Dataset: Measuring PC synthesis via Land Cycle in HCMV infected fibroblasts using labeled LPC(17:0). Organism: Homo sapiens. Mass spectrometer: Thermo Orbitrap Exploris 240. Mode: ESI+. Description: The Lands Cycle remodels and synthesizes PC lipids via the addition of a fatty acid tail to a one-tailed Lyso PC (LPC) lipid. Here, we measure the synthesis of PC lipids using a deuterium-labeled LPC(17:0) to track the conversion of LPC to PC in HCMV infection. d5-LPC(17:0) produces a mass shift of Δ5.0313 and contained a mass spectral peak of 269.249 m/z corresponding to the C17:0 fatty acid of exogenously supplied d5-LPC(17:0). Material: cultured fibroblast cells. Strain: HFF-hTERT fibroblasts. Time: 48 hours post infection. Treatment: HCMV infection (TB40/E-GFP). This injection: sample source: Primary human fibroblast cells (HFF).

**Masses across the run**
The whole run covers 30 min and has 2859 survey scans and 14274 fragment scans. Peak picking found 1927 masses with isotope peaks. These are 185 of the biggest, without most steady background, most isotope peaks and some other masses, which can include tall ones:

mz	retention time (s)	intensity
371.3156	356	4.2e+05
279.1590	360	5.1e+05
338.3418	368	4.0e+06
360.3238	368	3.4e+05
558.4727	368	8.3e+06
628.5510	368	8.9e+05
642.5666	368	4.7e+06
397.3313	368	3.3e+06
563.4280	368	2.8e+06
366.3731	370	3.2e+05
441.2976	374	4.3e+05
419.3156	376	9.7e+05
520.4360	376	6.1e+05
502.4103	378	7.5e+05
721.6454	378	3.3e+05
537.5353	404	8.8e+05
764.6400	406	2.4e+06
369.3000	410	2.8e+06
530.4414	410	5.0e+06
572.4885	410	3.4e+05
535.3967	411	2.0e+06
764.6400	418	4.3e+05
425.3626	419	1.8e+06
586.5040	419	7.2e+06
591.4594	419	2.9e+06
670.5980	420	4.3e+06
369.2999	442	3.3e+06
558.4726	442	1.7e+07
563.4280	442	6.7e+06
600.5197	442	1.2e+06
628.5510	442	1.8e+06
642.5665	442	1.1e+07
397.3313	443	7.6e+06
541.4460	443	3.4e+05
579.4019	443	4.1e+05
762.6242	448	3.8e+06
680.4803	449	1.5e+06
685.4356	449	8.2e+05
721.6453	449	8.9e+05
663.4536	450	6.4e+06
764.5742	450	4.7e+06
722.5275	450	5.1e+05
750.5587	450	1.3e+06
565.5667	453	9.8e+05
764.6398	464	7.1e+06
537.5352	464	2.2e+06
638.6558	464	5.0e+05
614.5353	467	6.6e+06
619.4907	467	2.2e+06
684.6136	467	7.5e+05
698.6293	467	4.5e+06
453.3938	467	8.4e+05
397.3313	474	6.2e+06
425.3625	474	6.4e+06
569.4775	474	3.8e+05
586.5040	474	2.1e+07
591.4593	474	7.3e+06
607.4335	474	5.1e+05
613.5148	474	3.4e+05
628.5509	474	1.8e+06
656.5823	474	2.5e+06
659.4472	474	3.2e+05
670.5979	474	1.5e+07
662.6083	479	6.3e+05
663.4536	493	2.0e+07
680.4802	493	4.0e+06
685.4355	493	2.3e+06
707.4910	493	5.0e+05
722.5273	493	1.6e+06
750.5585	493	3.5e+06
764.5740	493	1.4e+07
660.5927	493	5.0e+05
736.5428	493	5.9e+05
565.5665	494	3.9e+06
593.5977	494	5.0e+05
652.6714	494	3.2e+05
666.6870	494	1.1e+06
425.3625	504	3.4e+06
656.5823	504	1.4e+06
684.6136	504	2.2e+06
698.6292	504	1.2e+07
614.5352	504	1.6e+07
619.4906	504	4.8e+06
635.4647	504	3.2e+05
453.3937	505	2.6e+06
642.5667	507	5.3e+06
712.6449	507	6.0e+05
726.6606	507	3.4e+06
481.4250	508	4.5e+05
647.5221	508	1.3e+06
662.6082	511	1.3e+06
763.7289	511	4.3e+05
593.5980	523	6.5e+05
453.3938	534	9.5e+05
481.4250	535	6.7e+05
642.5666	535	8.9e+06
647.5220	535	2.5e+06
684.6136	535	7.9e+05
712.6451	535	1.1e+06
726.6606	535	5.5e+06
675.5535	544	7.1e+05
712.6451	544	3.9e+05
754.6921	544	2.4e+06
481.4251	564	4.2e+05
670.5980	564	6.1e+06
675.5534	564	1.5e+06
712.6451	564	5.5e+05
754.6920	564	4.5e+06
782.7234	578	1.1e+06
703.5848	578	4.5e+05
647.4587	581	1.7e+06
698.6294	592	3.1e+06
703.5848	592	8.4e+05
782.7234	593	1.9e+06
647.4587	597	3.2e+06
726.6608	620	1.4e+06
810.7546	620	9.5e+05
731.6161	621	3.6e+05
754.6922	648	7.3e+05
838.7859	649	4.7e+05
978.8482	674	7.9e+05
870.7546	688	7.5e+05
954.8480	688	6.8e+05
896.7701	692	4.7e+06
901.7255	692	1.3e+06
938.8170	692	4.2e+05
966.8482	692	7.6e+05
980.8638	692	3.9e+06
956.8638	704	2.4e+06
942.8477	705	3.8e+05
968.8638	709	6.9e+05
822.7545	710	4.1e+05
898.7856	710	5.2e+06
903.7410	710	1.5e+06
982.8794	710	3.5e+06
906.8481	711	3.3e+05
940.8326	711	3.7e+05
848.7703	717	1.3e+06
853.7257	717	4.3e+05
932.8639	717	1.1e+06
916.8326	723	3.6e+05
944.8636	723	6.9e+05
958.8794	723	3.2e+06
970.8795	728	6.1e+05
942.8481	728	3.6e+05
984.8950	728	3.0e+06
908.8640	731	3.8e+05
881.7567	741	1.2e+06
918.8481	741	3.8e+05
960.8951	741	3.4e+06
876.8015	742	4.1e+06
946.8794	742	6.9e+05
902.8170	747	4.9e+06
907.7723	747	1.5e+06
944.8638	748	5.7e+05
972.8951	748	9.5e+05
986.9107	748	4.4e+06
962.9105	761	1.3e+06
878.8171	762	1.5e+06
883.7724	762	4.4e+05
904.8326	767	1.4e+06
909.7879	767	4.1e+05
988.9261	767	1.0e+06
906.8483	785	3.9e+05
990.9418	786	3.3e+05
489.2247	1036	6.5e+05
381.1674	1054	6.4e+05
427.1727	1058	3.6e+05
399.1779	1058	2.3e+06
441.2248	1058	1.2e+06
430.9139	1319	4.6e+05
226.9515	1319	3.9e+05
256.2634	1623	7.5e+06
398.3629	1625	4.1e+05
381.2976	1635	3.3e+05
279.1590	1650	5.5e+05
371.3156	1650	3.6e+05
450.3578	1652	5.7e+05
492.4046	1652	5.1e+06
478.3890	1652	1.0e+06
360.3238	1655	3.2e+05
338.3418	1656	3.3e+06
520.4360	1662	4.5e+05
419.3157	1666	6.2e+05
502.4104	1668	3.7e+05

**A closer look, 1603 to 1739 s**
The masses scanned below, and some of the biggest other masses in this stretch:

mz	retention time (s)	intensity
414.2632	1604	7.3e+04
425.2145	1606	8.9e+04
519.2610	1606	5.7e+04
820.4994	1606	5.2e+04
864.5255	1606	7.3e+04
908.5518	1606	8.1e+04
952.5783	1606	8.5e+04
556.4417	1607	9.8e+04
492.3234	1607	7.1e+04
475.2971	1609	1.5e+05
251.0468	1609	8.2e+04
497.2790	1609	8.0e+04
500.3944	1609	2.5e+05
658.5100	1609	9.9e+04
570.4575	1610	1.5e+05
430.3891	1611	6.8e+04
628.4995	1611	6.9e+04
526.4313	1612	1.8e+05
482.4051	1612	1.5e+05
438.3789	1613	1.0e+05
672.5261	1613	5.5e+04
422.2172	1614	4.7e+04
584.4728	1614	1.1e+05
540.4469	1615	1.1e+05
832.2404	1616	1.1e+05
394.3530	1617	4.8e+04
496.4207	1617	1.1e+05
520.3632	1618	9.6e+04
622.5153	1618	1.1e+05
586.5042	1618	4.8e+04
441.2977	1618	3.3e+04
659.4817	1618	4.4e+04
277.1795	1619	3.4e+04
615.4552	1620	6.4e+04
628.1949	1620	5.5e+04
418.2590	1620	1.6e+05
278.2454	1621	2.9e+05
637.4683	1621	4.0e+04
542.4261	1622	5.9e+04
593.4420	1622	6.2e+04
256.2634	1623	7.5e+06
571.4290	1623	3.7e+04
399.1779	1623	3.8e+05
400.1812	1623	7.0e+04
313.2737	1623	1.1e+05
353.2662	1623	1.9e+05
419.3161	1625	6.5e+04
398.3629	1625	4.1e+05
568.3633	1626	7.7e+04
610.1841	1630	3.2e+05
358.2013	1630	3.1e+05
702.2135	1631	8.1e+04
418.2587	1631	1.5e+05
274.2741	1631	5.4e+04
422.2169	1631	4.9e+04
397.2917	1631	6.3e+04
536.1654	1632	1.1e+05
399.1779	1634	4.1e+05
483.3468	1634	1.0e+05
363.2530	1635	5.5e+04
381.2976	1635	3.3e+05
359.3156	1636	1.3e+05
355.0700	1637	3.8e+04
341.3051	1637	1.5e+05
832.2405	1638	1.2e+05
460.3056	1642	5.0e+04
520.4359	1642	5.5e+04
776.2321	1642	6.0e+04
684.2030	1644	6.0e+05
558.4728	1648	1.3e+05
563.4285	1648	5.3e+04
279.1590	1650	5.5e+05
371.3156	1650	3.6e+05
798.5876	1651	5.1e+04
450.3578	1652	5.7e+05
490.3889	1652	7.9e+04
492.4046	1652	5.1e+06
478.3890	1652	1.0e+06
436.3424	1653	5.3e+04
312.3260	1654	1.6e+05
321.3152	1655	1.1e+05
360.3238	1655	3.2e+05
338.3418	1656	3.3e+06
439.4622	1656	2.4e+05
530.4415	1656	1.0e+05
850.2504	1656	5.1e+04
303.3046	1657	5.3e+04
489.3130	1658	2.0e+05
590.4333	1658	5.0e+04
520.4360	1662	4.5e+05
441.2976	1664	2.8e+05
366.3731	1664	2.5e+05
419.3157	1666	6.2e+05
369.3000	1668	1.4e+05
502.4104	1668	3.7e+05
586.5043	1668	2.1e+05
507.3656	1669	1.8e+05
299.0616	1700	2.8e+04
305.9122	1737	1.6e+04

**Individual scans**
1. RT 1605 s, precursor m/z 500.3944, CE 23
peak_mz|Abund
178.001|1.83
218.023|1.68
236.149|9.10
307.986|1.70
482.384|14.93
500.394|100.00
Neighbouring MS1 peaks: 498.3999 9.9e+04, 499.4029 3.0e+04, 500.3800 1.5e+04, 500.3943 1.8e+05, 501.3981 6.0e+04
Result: Ion formula C28H54NO6+; adduct and structure open. (p = 0.92).
Assigned peaks:
- 236.149: C10H22NO5+
- 482.384: C28H52NO5+
- 500.394: C28H54NO6+ precursor

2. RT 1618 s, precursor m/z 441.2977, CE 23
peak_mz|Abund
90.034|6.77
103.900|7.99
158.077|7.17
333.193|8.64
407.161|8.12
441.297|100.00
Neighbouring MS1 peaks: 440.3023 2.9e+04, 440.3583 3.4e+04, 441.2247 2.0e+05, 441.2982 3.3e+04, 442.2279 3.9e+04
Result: Tentative composition C26H42NaO4+. Another ion of the same compound would help confirm this. The spectrum may be mixed.

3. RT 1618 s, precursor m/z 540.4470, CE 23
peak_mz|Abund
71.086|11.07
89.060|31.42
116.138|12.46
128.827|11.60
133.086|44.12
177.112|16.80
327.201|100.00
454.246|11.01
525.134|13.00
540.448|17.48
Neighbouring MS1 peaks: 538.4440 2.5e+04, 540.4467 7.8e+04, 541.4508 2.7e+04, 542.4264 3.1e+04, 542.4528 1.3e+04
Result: [M+NH4]+ of C28H58O8; a weak lead is CCCCCCCCCCCCCCOCCOCCOCCOCCOCCOCCOCCO or something close to it. (p = 0.51). Likely class: Organooxygen compounds.
Assigned peaks:
- 71.086: C5H11+
- 327.201: C14H31O8+
- 540.448: C28H62NO8+ precursor
Chance of each structure for C28H58O8 [M+NH4]+:
- CCCCCCCCCCCCCCOCCOCCOCCOCCOCCOCCOCCO, p=0.45
- not listed, p=0.55

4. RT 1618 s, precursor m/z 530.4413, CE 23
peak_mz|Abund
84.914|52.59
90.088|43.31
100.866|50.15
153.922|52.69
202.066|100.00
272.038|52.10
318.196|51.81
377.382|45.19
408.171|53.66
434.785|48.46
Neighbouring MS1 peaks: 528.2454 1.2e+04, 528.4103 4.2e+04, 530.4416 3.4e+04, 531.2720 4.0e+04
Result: Tentative composition C30H60NO6+. This scan alone may not settle the call. Much of the strong signal is not assigned to this ion.

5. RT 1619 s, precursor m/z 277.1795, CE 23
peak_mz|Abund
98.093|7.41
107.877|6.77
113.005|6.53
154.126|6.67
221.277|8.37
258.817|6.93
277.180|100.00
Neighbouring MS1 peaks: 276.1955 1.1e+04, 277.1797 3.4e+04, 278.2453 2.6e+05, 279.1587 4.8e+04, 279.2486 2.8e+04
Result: Ion formula C17H25O3+; adduct and structure open. This scan alone may not settle the call.

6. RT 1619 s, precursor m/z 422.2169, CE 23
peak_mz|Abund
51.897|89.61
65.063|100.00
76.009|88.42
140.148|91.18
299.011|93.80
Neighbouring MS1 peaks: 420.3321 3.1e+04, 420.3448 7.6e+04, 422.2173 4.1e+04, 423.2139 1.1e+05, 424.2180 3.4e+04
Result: Tentative composition C22H32NO7+. Another ion of the same compound would help confirm this. Much of the strong signal is not assigned to this ion.

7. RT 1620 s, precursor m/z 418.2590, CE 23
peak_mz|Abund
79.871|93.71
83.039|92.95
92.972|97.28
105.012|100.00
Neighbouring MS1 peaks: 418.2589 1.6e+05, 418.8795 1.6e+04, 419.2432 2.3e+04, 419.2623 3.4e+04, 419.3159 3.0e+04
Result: Tentative composition C24H36NO5+. This scan alone may not settle the call.

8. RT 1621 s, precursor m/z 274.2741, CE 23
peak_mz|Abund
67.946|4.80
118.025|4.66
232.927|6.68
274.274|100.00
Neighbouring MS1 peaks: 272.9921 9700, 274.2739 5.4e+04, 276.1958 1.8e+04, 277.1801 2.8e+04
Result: Tentative composition C16H36NO2+. This scan alone may not settle the call.

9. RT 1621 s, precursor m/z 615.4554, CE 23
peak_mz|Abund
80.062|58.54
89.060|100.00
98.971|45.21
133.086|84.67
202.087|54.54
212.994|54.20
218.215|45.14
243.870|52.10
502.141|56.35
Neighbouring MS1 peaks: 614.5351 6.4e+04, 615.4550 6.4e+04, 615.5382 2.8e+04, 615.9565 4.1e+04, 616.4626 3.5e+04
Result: Likely multiply charged ion. Another ion of the same compound would help confirm this. (p = 0.90) The spectrum may be mixed.

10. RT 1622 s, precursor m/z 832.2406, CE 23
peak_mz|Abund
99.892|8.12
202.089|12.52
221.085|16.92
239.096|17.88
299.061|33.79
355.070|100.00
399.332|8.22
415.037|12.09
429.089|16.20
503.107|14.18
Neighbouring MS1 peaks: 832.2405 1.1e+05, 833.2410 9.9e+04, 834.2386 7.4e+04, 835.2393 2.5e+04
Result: Likely siloxane background ion. (p = 0.95)

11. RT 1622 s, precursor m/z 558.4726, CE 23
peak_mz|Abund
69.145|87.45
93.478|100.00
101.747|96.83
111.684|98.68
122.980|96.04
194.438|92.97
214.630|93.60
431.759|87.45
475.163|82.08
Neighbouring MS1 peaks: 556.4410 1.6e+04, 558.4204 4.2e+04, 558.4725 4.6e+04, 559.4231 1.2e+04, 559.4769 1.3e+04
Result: Tentative composition C32H64NO6+. This scan alone may not settle the call. Much of the strong signal is not assigned to this ion.

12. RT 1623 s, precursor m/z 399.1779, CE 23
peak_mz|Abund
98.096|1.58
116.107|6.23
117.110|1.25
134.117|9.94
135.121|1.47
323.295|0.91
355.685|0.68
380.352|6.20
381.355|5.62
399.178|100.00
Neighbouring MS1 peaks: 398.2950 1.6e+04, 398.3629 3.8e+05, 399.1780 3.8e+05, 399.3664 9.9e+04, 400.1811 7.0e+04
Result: No annotation.

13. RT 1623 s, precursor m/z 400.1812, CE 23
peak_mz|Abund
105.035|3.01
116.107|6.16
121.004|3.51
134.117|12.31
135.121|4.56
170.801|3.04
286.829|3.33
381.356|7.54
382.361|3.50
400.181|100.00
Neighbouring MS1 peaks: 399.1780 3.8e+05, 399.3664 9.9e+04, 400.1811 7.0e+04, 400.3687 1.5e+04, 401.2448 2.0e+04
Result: Not annotated.

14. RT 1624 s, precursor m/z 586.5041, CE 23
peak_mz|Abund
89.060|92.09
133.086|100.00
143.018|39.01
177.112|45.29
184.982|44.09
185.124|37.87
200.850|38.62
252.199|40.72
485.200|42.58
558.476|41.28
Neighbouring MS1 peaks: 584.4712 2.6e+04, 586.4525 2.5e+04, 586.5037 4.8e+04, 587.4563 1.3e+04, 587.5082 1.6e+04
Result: Tentative composition C34H68NO6+. This scan alone may not settle the call. Much of the strong signal is not assigned to this ion.

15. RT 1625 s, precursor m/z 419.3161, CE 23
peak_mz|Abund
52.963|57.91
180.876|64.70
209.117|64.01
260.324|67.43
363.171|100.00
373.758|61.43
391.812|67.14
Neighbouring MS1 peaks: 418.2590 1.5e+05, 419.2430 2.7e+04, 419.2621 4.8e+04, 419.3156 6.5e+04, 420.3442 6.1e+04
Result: Tentative composition C26H43O4+. This scan alone may not settle the call. Much of the strong signal is not assigned to this ion. The spectrum may be mixed.

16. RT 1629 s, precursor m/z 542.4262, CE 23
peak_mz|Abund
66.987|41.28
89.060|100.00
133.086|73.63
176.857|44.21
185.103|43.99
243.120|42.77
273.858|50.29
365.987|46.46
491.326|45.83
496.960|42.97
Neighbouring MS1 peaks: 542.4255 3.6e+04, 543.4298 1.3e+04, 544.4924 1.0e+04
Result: Ion formula C27H60NO9+; adduct and structure open. This scan alone may not settle the call. Much of the strong signal is not assigned to this ion.

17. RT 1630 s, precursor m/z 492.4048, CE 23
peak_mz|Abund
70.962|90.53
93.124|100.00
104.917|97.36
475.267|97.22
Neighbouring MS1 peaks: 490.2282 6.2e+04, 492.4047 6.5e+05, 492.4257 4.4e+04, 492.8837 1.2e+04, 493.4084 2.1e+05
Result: Tentative composition C30H54NO4+. This scan alone may not settle the call. Much of the strong signal is not assigned to this ion.

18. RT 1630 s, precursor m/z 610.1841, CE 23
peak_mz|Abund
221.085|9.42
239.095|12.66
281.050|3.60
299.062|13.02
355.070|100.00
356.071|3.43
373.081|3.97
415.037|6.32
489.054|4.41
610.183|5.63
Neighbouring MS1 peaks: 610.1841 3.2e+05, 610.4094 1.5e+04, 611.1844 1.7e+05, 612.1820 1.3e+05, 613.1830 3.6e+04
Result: Likely siloxane background ion. (p = 0.95)

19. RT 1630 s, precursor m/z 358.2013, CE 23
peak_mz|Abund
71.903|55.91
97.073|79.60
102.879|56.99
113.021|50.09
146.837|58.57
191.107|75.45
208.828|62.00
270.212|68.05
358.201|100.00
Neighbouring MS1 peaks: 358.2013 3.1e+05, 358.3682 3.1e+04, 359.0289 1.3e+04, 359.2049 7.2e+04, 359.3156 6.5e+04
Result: Tentative composition C21H28NO4+. This scan alone may not settle the call.

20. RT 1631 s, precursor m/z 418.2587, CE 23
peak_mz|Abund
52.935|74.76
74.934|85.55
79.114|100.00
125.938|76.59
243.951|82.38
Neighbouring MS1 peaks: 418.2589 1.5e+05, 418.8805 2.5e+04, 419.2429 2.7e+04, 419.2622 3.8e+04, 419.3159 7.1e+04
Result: Tentative composition C24H36NO5+. Another ion of the same compound would help confirm this. Much of the strong signal is not assigned to this ion.

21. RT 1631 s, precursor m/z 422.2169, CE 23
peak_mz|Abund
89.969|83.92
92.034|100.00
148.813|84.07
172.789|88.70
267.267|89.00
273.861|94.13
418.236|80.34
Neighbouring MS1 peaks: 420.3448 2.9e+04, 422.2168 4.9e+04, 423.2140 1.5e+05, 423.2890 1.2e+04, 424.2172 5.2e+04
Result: Tentative composition C22H32NO7+. Another ion of the same compound would help confirm this. Much of the strong signal is not assigned to this ion.

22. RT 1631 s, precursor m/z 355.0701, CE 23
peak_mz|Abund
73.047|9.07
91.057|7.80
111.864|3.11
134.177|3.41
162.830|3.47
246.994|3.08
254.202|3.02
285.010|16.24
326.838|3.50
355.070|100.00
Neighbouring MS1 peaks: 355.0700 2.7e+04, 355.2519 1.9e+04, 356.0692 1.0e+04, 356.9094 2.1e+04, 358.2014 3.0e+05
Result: Likely siloxane background ion. (p = 0.95)

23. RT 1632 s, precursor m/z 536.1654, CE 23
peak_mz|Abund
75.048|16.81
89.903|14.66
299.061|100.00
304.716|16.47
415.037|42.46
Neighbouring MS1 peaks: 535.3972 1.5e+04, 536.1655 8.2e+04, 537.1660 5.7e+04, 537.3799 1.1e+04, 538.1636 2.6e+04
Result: Likely siloxane background ion. This scan alone may not settle the call. (p = 0.93)

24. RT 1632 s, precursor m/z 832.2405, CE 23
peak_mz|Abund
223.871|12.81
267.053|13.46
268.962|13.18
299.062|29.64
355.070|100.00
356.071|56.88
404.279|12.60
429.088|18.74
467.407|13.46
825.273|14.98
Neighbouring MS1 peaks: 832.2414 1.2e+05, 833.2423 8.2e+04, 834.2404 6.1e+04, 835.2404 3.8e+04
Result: Likely siloxane background ion. (p = 0.95)

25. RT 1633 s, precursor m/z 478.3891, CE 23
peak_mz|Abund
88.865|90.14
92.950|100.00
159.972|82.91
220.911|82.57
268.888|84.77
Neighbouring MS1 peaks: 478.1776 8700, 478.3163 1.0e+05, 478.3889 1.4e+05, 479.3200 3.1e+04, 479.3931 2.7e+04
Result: Tentative composition C29H52NO4+. This scan alone may not settle the call. Much of the strong signal is not assigned to this ion.

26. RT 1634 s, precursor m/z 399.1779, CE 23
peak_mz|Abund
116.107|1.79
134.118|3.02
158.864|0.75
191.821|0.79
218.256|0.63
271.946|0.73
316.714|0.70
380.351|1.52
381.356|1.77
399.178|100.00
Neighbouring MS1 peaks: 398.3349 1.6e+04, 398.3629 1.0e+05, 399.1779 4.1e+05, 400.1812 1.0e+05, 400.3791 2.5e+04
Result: No confident match or formula.

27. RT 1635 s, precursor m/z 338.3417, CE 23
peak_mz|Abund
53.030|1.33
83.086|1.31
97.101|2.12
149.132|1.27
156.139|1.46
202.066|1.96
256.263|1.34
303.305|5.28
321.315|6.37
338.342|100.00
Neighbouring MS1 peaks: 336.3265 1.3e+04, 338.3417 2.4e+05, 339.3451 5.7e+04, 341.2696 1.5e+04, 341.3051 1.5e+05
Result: A weak lead: FA 22:1 amide, C22H43NO, [M+H]+. (p = 0.66).
Assigned peaks:
- 83.086: C6H11+
- 97.101: C7H13+
- 149.132: C11H17+
- 156.139: C9H18NO+
- 256.263: C16H34NO+
- 303.305: C22H39+
- 321.315: C22H41O+
- 338.342: C22H44NO+ precursor

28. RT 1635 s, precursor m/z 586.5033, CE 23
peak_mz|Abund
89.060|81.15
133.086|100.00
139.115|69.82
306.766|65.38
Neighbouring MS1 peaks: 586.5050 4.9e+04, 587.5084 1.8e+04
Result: Tentative composition C34H68NO6+.

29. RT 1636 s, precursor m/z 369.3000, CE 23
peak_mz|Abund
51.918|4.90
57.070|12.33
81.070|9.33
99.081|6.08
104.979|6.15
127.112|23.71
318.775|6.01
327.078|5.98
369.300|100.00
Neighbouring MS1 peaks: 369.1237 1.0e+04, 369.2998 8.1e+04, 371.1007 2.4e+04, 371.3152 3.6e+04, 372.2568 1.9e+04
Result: Tentative composition C22H41O4+.
Assigned peaks:
- 57.070: C4H9+
- 81.070: C6H9+
- 99.081: C6H11O+
- 127.112: C8H15O+
- 369.300: C22H41O4+ precursor

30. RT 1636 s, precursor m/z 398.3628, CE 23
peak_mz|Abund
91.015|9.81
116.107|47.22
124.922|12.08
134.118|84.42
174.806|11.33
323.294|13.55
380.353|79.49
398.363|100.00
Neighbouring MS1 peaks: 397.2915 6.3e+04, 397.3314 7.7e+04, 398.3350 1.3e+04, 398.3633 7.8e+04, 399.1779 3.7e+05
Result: A weak lead: FA 18:1 amide of diisopropanolamine, C24H47NO3, [M+H]+. (p = 0.62).
Assigned peaks:
- 116.107: C6H14NO+
- 134.118: C6H16NO2+
- 323.294: C21H39O2+
- 380.353: C24H46NO2+
- 398.363: C24H48NO3+ precursor

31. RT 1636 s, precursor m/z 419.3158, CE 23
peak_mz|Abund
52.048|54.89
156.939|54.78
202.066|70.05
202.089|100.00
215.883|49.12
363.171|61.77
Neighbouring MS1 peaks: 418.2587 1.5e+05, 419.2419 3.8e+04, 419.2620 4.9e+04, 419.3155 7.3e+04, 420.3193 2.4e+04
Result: Tentative composition C26H43O4+. This scan alone may not settle the call. Much of the strong signal is not assigned to this ion. The spectrum may be mixed.

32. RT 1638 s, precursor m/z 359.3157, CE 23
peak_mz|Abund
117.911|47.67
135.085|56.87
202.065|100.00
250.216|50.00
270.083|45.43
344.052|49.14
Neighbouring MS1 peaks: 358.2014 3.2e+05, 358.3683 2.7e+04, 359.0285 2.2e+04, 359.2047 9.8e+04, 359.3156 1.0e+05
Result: Ion formula C21H43O4+; adduct and structure open. Another ion of the same compound would help confirm this. Much of the strong signal is not assigned to this ion. The spectrum may be mixed.

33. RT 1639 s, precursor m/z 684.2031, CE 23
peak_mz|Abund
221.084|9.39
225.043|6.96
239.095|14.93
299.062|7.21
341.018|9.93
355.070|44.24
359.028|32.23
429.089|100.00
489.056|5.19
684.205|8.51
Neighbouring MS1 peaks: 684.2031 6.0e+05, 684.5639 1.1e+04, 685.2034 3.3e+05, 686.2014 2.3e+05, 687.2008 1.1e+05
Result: Likely siloxane background ion. (p = 0.95)

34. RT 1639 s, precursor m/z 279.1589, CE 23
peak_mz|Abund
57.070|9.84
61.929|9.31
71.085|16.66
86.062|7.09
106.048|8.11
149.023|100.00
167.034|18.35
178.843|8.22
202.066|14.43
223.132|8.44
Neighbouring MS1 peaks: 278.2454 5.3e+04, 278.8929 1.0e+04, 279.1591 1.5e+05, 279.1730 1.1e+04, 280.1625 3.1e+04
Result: [M+H]+ of C16H22O4; a weak lead is MEHP, CCCCC(CC)COC(=O)c1ccccc1C(=O)O or something close to it. (p = 0.64). Likely class: Benzene and substituted derivatives.
Assigned peaks:
- 57.070: C4H9+
- 71.085: C5H11+
- 149.023: C8H5O3+
- 167.034: C8H7O4+
- 223.132: C13H19O3+
Chance of each structure for C16H22O4 [M+H]+:
- MEHP, CCCCC(CC)COC(=O)c1ccccc1C(=O)O, p=0.32
- Octyl hydrogen phthalate, CCCCCCCCOC(=O)c1ccccc1C(=O)O, p=0.04
- not listed, p=0.64

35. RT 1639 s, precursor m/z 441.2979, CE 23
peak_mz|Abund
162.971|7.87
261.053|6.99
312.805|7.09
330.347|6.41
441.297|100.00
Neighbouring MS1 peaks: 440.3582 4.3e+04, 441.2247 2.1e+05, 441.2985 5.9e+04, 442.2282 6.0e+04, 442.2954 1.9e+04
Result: Tentative composition C26H42NaO4+. Another ion of the same compound would help confirm this. The spectrum may be mixed.

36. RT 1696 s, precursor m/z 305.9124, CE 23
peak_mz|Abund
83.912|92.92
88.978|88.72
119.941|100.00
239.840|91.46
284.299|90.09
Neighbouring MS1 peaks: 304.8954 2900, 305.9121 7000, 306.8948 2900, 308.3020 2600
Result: Likely inorganic or metal-containing ion. (p = 0.65)

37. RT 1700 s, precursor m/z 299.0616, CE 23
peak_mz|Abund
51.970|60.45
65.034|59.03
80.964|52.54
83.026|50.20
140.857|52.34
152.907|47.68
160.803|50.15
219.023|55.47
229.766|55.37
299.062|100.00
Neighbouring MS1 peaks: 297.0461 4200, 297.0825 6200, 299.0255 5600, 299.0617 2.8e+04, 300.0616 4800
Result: Likely inorganic or metal-containing ion. (p = 0.65)

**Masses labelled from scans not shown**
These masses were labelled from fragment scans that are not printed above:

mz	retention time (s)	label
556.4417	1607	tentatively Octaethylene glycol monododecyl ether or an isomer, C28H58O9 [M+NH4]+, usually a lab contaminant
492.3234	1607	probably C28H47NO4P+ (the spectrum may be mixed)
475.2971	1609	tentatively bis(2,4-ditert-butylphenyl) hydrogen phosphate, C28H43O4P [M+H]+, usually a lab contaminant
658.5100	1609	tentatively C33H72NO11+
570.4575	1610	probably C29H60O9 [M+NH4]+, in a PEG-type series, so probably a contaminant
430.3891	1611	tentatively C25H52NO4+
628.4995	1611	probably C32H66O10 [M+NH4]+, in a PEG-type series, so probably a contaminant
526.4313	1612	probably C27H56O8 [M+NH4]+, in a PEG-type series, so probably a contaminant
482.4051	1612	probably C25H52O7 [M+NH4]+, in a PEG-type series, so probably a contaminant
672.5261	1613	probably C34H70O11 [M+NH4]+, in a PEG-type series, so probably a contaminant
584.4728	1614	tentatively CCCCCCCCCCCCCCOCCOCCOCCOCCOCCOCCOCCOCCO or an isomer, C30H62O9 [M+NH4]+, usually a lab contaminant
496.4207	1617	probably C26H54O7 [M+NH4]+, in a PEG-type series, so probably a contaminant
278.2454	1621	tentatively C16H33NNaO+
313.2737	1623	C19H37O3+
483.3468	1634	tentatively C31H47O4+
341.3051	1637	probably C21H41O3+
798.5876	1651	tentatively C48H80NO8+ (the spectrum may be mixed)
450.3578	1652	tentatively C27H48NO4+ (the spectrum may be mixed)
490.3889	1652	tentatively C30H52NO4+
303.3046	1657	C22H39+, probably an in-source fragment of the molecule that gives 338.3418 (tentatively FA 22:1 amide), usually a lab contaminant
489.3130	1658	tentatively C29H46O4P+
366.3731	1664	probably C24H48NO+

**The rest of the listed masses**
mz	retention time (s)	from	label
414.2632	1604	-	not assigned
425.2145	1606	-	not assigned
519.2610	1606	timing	probably [M+2Na-H]+ of the molecule that gives 475.2971 (C28H43O4P), usually a lab contaminant
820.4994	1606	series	likely a PEG-type polymer or detergent, in a series with steps of C2H4O
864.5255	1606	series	likely a PEG-type polymer or detergent, in a series with steps of C2H4O
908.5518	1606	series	likely a PEG-type polymer or detergent, in a series with steps of C2H4O
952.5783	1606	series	likely a PEG-type polymer or detergent, in a series with steps of C2H4O
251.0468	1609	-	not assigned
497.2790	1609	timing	probably [M+Na]+ of the molecule that gives 475.2971 (C28H43O4P), usually a lab contaminant
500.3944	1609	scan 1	C28H54NO6+
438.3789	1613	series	likely a PEG-type polymer or detergent, in a series with steps of C2H4O
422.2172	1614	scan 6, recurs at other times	tentatively C22H32NO7+ (the spectrum may be mixed) (perhaps background, or a peak's tail)
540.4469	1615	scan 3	tentatively CCCCCCCCCCCCCCOCCOCCOCCOCCOCCOCCOCCO or an isomer, C28H58O8 [M+NH4]+, usually a lab contaminant
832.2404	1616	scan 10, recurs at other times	probably a siloxane background ion (perhaps background, or a peak's tail)
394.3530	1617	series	likely a PEG-type polymer or detergent, in a series with steps of C2H4O
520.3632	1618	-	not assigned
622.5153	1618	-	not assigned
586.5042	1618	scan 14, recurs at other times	tentatively C34H68NO6+ (the spectrum may be mixed) (perhaps background, or a peak's tail)
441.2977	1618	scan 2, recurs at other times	tentatively C26H42NaO4+ (the spectrum may be mixed) (perhaps background, or a peak's tail)
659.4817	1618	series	likely a PEG-type polymer or detergent, in a series with steps of C2H4O
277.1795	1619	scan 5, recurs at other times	probably C17H25O3+ (perhaps background, or a peak's tail)
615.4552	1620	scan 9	probably a multiply charged ion, in a PEG-type series, so probably a contaminant
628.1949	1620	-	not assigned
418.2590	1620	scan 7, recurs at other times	tentatively C24H36NO5+ (perhaps background, or a peak's tail)
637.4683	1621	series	likely a PEG-type polymer or detergent, in a series with steps of C2H4O
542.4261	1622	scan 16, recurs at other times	probably C27H60NO9+ (the spectrum may be mixed) (perhaps background, or a peak's tail)
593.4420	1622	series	likely a PEG-type polymer or detergent, in a series with steps of C2H4O
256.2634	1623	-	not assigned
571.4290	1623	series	likely a PEG-type polymer or detergent, in a series with steps of C2H4O
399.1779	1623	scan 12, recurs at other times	not assigned (perhaps background, or a peak's tail)
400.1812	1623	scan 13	not assigned
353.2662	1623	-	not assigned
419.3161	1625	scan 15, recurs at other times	tentatively C26H43O4+ (the spectrum may be mixed) (perhaps background, or a peak's tail)
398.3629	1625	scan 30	tentatively FA 18:1 amide of diisopropanolamine, C24H47NO3 [M+H]+, usually a lab contaminant
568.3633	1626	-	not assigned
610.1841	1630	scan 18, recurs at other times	probably a siloxane background ion (perhaps background, or a peak's tail)
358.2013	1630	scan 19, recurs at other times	tentatively C21H28NO4+ (perhaps background, or a peak's tail)
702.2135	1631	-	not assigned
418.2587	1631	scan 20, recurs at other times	tentatively C24H36NO5+ (the spectrum may be mixed) (perhaps background, or a peak's tail)
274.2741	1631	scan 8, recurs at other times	tentatively C16H36NO2+ (perhaps background, or a peak's tail)
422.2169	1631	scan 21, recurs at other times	tentatively C22H32NO7+ (the spectrum may be mixed) (perhaps background, or a peak's tail)
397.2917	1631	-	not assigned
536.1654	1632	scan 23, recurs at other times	probably a siloxane background ion (perhaps background, or a peak's tail)
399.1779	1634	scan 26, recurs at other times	not assigned (perhaps background, or a peak's tail)
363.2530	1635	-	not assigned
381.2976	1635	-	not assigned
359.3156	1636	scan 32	probably C21H43O4+ (the spectrum may be mixed)
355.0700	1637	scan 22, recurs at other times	probably a siloxane background ion (perhaps background, or a peak's tail)
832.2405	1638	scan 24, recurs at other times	probably a siloxane background ion (perhaps background, or a peak's tail)
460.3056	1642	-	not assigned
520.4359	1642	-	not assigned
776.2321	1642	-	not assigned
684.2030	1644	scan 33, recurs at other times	probably a siloxane background ion (perhaps background, or a peak's tail)
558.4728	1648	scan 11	tentatively C32H64NO6+ (the spectrum may be mixed)
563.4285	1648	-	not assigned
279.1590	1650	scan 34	tentatively MEHP or an isomer, C16H22O4 [M+H]+, usually a lab contaminant
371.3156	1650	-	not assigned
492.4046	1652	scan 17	tentatively C30H54NO4+ (the spectrum may be mixed)
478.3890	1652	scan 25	tentatively C29H52NO4+ (the spectrum may be mixed)
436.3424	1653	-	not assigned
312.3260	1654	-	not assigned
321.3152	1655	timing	probably [M+H-NH3]+ of the molecule that gives 338.3418 (tentatively FA 22:1 amide), usually a lab contaminant
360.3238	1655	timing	probably [M+Na]+ of the molecule that gives 338.3418 (tentatively FA 22:1 amide), usually a lab contaminant
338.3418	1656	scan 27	tentatively FA 22:1 amide, C22H43NO [M+H]+, usually a lab contaminant
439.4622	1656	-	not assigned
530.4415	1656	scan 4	tentatively C30H60NO6+ (the spectrum may be mixed)
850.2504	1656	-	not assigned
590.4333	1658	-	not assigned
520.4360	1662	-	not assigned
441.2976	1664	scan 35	tentatively C26H42NaO4+ (the spectrum may be mixed)
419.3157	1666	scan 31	tentatively C26H43O4+ (the spectrum may be mixed)
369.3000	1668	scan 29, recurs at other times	tentatively C22H41O4+ (perhaps background, or a peak's tail)
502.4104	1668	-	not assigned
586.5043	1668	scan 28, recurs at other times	tentatively C34H68NO6+ (perhaps background, or a peak's tail)
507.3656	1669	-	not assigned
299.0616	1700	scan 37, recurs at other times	probably an inorganic or metal-containing ion (perhaps background, or a peak's tail)
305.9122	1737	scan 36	probably an inorganic or metal-containing ion

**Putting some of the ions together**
- At 1609 s, 3 masses probably come from one molecule, tentatively bis(2,4-ditert-butylphenyl) hydrogen phosphate (C28H43O4P), usually a lab contaminant: 475.2971 [M+H]+, 497.2790 [M+Na]+ and 519.2610 [M+2Na-H]+.
- At 1656 s, 4 masses probably come from one molecule, tentatively FA 22:1 amide (C22H43NO), usually a lab contaminant: 338.3418 [M+H]+, 360.3238 [M+Na]+, 321.3152 [M+H-NH3]+ and 303.3046 fragment.